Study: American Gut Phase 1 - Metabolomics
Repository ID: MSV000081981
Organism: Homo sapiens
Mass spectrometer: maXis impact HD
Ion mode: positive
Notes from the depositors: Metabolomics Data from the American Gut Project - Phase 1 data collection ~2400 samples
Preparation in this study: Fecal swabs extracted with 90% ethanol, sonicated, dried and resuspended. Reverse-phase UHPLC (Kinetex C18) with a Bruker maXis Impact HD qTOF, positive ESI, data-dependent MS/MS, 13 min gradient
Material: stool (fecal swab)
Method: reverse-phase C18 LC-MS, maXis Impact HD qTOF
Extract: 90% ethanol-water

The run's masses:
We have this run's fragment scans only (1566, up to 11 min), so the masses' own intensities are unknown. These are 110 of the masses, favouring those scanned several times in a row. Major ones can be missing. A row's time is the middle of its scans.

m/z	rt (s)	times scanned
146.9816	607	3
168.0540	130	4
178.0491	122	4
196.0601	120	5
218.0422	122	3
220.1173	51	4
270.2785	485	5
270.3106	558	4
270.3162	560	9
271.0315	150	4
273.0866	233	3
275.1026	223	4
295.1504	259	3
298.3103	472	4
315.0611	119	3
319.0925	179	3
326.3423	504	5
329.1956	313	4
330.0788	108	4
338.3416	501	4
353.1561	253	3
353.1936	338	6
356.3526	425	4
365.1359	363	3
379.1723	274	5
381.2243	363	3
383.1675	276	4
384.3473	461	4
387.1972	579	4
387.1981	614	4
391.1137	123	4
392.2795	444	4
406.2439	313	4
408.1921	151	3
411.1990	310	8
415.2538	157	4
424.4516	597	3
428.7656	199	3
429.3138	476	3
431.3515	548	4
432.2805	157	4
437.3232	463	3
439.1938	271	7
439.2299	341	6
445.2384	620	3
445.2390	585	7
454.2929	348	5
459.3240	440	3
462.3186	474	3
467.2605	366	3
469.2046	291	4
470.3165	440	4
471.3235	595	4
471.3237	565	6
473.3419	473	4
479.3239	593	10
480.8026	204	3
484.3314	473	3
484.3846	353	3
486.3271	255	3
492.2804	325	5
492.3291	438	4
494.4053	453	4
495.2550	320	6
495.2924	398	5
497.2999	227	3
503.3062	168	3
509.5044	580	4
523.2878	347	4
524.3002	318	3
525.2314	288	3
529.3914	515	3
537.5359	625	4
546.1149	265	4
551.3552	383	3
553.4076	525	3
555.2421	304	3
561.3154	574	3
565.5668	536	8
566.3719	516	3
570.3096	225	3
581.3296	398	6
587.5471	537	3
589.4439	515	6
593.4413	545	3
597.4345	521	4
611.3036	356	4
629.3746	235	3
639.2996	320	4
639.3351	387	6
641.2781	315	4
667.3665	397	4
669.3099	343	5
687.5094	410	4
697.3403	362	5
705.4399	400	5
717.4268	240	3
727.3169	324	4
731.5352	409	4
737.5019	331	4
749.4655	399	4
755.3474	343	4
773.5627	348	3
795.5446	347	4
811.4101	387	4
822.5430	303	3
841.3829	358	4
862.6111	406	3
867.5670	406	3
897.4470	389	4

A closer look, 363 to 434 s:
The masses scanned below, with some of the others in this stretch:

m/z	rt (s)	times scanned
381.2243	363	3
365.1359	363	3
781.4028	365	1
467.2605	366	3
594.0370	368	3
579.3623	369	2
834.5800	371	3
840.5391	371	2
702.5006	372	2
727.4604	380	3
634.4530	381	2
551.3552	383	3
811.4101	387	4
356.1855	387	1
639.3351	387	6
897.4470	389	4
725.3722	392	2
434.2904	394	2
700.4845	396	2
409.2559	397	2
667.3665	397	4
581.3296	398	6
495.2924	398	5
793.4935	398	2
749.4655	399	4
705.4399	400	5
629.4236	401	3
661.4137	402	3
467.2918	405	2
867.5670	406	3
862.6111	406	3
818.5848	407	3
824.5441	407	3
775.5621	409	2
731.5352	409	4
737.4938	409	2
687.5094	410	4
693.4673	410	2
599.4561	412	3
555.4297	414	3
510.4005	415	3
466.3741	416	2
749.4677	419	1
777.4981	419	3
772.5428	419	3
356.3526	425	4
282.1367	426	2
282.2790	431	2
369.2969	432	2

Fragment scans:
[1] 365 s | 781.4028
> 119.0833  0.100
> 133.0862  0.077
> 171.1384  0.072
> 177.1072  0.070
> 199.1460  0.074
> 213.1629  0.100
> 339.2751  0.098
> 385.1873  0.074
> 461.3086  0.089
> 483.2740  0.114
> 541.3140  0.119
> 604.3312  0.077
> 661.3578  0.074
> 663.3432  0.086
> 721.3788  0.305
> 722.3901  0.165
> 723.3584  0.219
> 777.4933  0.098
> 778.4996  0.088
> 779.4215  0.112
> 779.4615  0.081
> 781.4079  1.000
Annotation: Mass differences fit C2H4O2 to 721.3788. Low-mass fragments fit 171.1384 C10H19O2+, 133.0862 C6H13O3+. Possible markers: 133.0862 (polyethylene glycol unit).

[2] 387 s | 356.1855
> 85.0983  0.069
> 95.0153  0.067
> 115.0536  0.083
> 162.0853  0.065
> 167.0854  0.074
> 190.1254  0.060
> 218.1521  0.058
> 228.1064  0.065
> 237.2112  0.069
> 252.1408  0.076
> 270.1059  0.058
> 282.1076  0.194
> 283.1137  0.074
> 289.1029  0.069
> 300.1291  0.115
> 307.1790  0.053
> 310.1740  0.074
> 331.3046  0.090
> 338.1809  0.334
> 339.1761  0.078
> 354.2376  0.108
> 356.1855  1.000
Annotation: Ion formula probably C21H26NO4+.

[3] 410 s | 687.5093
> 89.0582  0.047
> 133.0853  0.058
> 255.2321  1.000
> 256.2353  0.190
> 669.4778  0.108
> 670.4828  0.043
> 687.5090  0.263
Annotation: Ion formula probably C35H73O12+. The selected precursor is its M+2 isotope peak.

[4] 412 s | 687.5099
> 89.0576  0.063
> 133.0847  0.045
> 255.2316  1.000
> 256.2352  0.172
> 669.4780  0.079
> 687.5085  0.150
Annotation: Ion formula probably C35H73O12+. Likely class: Organooxygen compounds. The selected precursor is its M+2 isotope peak.

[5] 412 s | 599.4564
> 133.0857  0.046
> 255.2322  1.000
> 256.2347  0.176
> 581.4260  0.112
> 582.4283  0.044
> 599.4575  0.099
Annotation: Ion formula probably C40H59N2O2+. The call may need more than this one scan.
Peak formulas, by exact mass:
- m/z 599.4575 C40H59N2O2+ (precursor)
- m/z 255.2322 C16H31O2+

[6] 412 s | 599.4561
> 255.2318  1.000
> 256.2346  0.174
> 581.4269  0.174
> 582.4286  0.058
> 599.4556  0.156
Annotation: Ion formula probably C31H65O10+. The selected precursor is its M+2 isotope peak.

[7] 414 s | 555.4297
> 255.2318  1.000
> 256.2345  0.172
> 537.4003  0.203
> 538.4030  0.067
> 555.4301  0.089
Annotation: Ion formula probably C29H61O9+. The selected precursor is its M+2 isotope peak.

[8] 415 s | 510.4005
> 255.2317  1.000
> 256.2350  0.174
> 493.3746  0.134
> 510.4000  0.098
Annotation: [M+NH4]+ of C26H52O8; a weak lead is CCCCCCCCCCCCCC(=O)OCCOCCOCCOCCOCCOCCO or something close to it. Likely class: Fatty Acyls.
Peak formulas, by exact mass:
- m/z 510.4000 C26H56NO8+ (precursor)
- m/z 493.3746 C26H53O8+ (loss of NH3)
- m/z 255.2317 C16H31O2+

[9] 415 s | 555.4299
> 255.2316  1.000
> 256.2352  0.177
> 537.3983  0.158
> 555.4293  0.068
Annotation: Ion formula probably C29H61O9+. The selected precursor is its M+2 isotope peak.

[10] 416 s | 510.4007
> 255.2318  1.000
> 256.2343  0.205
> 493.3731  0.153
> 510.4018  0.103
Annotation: [M+NH4]+ of C26H52O8; a weak lead is CCCCCCCCCCCCCC(=O)OCCOCCOCCOCCOCCOCCO or something close to it. Likely class: Fatty Acyls.
Peak formulas, by exact mass:
- m/z 510.4018 C26H56NO8+ (precursor)
- m/z 493.3731 C26H53O8+ (loss of NH3)
- m/z 255.2318 C16H31O2+

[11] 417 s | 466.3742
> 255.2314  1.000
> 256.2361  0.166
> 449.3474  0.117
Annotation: [M+NH4]+ of C24H48O7; a weak lead is CCCCCCCCCCCCCC(=O)OCCOCCOCCOCCOCCO or something close to it. Likely class: Fatty Acyls.
Peak formulas, by exact mass:
- m/z 449.3474 C24H49O7+ (loss of NH3)
- m/z 255.2314 C16H31O2+

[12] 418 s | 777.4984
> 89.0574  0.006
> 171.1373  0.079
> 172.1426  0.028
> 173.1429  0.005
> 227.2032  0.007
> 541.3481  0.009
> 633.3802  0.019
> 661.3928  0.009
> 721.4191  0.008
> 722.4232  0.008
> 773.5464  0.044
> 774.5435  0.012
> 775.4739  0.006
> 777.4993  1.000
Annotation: Ion formula probably C38H74NaO14+.
Peak formulas, by exact mass:
- m/z 777.4993 C38H74NaO14+ (precursor)
- m/z 633.3802 C30H58NaO12+
- m/z 171.1373 C10H19O2+

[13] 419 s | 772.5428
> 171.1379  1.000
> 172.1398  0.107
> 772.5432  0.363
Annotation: [M+NH4]+ of C38H74O14, probably CCCCCCCC(=O)OCCOCCOCCOCCOCCOCCOCCOCCOCCOCCOCCOC(=O)CCCCCCC. Likely class: Glycerolipids.
Peak formulas, by exact mass:
- m/z 772.5432 C38H78NO14+ (precursor)
- m/z 171.1379 C10H19O2+ (*CCOC(=O)CCCCCCC)
Possible structures for C38H74O14 [M+NH4]+ (probability):
- CCCCCCCC(=O)OCCOCCOCCOCCOCCOCCOCCOCCOCCOCCOCCOC(=O)CCCCCCC: 0.72
- CCCCCCCC(=O)OCCOCCOCCOCCOCCOCCOCCOCCOCCOCCOCCOC(=O)C(CC)CCCC: 0.06
- CCCCC(CC)C(=O)OCCOCCOCCOCCOCCOCCOCCOCCOCCOCCOCCOC(=O)C(CC)CCCC: 0.04
- something else: 0.18

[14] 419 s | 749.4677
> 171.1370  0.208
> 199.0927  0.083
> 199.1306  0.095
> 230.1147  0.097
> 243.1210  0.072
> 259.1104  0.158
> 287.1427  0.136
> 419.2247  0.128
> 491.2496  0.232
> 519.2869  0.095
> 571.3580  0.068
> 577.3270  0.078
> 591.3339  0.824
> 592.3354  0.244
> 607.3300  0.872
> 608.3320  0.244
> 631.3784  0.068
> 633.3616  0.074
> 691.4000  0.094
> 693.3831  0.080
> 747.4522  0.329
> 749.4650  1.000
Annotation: Ion formula probably C36H70NaO14+.
Peak formulas, by exact mass:
- m/z 749.4650 C36H70NaO14+ (precursor)
- m/z 607.3300 C27H52NaO13+
- m/z 591.3339 C27H52NaO12+
- m/z 287.1427 C21H19O+
- m/z 199.1306 C9H20NaO3+
- m/z 199.0927 C8H16NaO4+
- m/z 171.1370 C10H19O2+

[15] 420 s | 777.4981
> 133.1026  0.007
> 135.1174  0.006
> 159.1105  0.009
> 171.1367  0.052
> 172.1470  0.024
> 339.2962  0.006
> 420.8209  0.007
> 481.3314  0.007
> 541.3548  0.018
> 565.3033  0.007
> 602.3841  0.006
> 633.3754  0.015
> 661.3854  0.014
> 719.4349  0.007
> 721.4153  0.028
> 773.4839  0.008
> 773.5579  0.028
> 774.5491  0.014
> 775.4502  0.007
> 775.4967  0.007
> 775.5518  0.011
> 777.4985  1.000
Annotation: Elutes with scan 13, and together they fit one molecule, C38H74O14, as [M+NH4]+ there and [M+Na]+ here. The ion is then C38H74NaO14+.

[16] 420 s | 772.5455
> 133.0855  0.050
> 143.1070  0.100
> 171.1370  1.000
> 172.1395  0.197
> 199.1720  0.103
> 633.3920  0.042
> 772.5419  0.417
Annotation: [M+NH4]+ of C38H74O14; best candidate, uncertain: CCCCCCCC(=O)OCCOCCOCCOCCOCCOCCOCCOCCOCCOCCOCCOC(=O)CCCCCCC. Likely class: Glycerolipids.
Peak formulas, by exact mass:
- m/z 772.5419 C38H78NO14+ (precursor)
- m/z 171.1370 C10H19O2+
- m/z 143.1070 C8H15O2+
- m/z 133.0855 C6H13O3+
Possible structures for C38H74O14 [M+NH4]+ (probability):
- CCCCCCCC(=O)OCCOCCOCCOCCOCCOCCOCCOCCOCCOCCOCCOC(=O)CCCCCCC: 0.68
- CCCCCCCC(=O)OCCOCCOCCOCCOCCOCCOCCOCCOCCOCCOCCOC(=O)C(CC)CCCC: 0.06
- CCCCC(CC)C(=O)OCCOCCOCCOCCOCCOCCOCCOCCOCCOCCOCCOC(=O)C(CC)CCCC: 0.04
- something else: 0.22

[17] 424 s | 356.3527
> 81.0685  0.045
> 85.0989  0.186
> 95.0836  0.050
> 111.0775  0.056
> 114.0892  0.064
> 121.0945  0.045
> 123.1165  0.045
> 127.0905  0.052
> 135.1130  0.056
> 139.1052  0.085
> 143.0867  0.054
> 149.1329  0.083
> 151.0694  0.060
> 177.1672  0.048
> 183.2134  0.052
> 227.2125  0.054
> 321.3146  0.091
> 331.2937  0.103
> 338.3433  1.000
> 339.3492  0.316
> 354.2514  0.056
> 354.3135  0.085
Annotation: The ion is C22H46NO2+.

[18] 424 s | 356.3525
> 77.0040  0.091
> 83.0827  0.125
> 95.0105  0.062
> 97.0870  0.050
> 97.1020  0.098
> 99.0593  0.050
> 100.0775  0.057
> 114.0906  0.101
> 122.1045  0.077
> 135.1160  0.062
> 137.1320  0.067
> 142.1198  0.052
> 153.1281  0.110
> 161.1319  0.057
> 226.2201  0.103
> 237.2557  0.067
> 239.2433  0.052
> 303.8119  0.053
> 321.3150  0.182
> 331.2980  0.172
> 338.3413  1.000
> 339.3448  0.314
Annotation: Ion C22H46NO2+, likely [M+H]+ of C22H45NO2; structure open.
Peak formulas, by exact mass:
- m/z 338.3413 C22H44NO+ (loss of H2O)
- m/z 321.3150 C22H41O+ (loss of H2O + NH3)
- m/z 237.2557 C17H33+
- m/z 161.1319 C12H17+
- m/z 137.1320 C10H17+
- m/z 135.1160 C10H15+
- m/z 114.0906 C6H12NO+
- m/z 97.1020 C7H13+

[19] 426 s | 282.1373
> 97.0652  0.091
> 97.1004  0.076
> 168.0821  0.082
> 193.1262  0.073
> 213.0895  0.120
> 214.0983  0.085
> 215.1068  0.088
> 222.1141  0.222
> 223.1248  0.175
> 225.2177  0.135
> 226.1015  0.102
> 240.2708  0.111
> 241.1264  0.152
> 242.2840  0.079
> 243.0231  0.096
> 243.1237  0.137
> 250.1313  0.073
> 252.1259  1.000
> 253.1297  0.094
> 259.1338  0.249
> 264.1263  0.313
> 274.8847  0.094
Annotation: Mass differences fit H2O to 264.1263, CH2O to 252.1259. Low-mass fragments fit 97.1004 C7H13+, 97.0652 C6H9O+.

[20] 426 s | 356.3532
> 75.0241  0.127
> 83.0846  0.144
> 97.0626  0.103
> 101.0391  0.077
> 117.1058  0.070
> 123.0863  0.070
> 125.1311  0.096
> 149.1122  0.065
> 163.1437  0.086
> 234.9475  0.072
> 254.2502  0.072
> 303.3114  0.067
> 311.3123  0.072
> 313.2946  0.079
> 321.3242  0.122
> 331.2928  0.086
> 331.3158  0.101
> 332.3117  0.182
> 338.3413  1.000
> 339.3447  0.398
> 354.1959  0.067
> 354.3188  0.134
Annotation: Ion formula probably C22H46NO2+.

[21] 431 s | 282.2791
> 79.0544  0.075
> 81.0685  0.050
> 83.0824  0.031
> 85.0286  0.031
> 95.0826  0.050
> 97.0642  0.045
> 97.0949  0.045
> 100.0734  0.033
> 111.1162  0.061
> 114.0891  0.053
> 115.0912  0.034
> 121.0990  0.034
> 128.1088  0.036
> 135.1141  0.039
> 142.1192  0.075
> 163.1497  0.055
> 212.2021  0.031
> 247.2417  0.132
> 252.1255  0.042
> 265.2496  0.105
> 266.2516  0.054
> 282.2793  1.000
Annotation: Ion C18H36NO+, likely [M+H]+ of C18H35NO; structure open.

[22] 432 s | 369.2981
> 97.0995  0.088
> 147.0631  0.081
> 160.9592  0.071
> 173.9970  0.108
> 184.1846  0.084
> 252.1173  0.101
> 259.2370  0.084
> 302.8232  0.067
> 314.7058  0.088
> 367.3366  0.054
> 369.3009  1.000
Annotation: Ion formula probably C22H41O4+. This scan alone may not settle the call.

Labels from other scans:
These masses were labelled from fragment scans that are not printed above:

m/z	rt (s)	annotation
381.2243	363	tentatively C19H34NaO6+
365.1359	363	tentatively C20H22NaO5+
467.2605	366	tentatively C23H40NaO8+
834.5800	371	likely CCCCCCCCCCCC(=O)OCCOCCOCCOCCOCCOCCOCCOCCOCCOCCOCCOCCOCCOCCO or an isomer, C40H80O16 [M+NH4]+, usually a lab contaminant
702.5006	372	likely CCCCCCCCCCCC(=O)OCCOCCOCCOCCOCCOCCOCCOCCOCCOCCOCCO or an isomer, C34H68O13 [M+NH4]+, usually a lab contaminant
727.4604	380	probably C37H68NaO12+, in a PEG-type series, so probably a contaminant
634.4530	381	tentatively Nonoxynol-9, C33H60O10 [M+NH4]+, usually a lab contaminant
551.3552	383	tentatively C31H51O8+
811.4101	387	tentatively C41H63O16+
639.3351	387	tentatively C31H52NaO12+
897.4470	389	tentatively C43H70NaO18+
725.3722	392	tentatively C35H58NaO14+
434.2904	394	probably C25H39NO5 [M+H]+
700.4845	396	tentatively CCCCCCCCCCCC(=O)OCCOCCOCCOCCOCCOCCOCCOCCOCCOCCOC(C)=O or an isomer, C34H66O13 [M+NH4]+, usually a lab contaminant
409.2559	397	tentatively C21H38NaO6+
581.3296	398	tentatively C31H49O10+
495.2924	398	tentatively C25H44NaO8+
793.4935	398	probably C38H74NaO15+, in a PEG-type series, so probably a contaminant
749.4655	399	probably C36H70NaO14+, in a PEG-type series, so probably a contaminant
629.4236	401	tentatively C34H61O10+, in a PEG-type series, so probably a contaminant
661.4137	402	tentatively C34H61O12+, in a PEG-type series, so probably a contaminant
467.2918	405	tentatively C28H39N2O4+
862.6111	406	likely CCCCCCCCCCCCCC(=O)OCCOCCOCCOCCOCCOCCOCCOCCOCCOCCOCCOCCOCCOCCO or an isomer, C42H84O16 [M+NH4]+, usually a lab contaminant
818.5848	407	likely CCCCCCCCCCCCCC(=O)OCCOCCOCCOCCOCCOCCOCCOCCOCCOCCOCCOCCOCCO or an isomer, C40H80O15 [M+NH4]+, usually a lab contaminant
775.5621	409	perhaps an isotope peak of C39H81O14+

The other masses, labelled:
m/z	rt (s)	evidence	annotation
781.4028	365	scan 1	not assigned
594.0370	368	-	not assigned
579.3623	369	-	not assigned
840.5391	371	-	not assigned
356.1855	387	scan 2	tentatively C21H26NO4+
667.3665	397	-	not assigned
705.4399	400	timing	probably [M+Na]+ of the molecule that gives 700.4845 (C34H66O13), usually a lab contaminant
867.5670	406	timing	probably [M+Na]+ of the molecule that gives 862.6111 (C42H84O16), usually a lab contaminant
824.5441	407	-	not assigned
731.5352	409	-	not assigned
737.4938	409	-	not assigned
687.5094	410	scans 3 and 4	perhaps an isotope peak of C35H73O12+
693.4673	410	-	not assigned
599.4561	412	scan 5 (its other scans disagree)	tentatively C40H59N2O2+
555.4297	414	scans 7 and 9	perhaps an isotope peak of C29H61O9+
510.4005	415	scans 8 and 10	tentatively CCCCCCCCCCCCCC(=O)OCCOCCOCCOCCOCCOCCO or an isomer, C26H52O8 [M+NH4]+, usually a lab contaminant
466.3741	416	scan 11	tentatively CCCCCCCCCCCCCC(=O)OCCOCCOCCOCCOCCO or an isomer, C24H48O7 [M+NH4]+, usually a lab contaminant
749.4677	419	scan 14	tentatively C36H70NaO14+, in a PEG-type series, so probably a contaminant
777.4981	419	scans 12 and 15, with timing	probably [M+Na]+ of the molecule that gives 772.5428 (C38H74O14), usually a lab contaminant
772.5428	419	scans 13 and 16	likely CCCCCCCC(=O)OCCOCCOCCOCCOCCOCCOCCOCCOCCOCCOCCOC(=O)CCCCCCC, C38H74O14 [M+NH4]+, usually a lab contaminant
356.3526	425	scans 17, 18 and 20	probably C22H45NO2 [M+H]+
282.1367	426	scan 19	not assigned
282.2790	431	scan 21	probably C18H35NO [M+H]+
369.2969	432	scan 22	tentatively C22H41O4+

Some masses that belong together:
- At 396 s, 2 masses probably come from one molecule, tentatively CCCCCCCCCCCC(=O)OCCOCCOCCOCCOCCOCCOCCOCCOCCOCCOC(C)=O or an isomer (C34H66O13), usually a lab contaminant: 700.4845 [M+NH4]+ and 705.4399 [M+Na]+.
- At 406 s, 2 masses probably come from one molecule, likely CCCCCCCCCCCCCC(=O)OCCOCCOCCOCCOCCOCCOCCOCCOCCOCCOCCOCCOCCOCCO or an isomer (C42H84O16), usually a lab contaminant: 862.6111 [M+NH4]+ and 867.5670 [M+Na]+.
- At 419 s, 2 masses probably come from one molecule, likely CCCCCCCC(=O)OCCOCCOCCOCCOCCOCCOCCOCCOCCOCCOCCOC(=O)CCCCCCC (C38H74O14), usually a lab contaminant: 772.5428 [M+NH4]+ and 777.4981 [M+Na]+.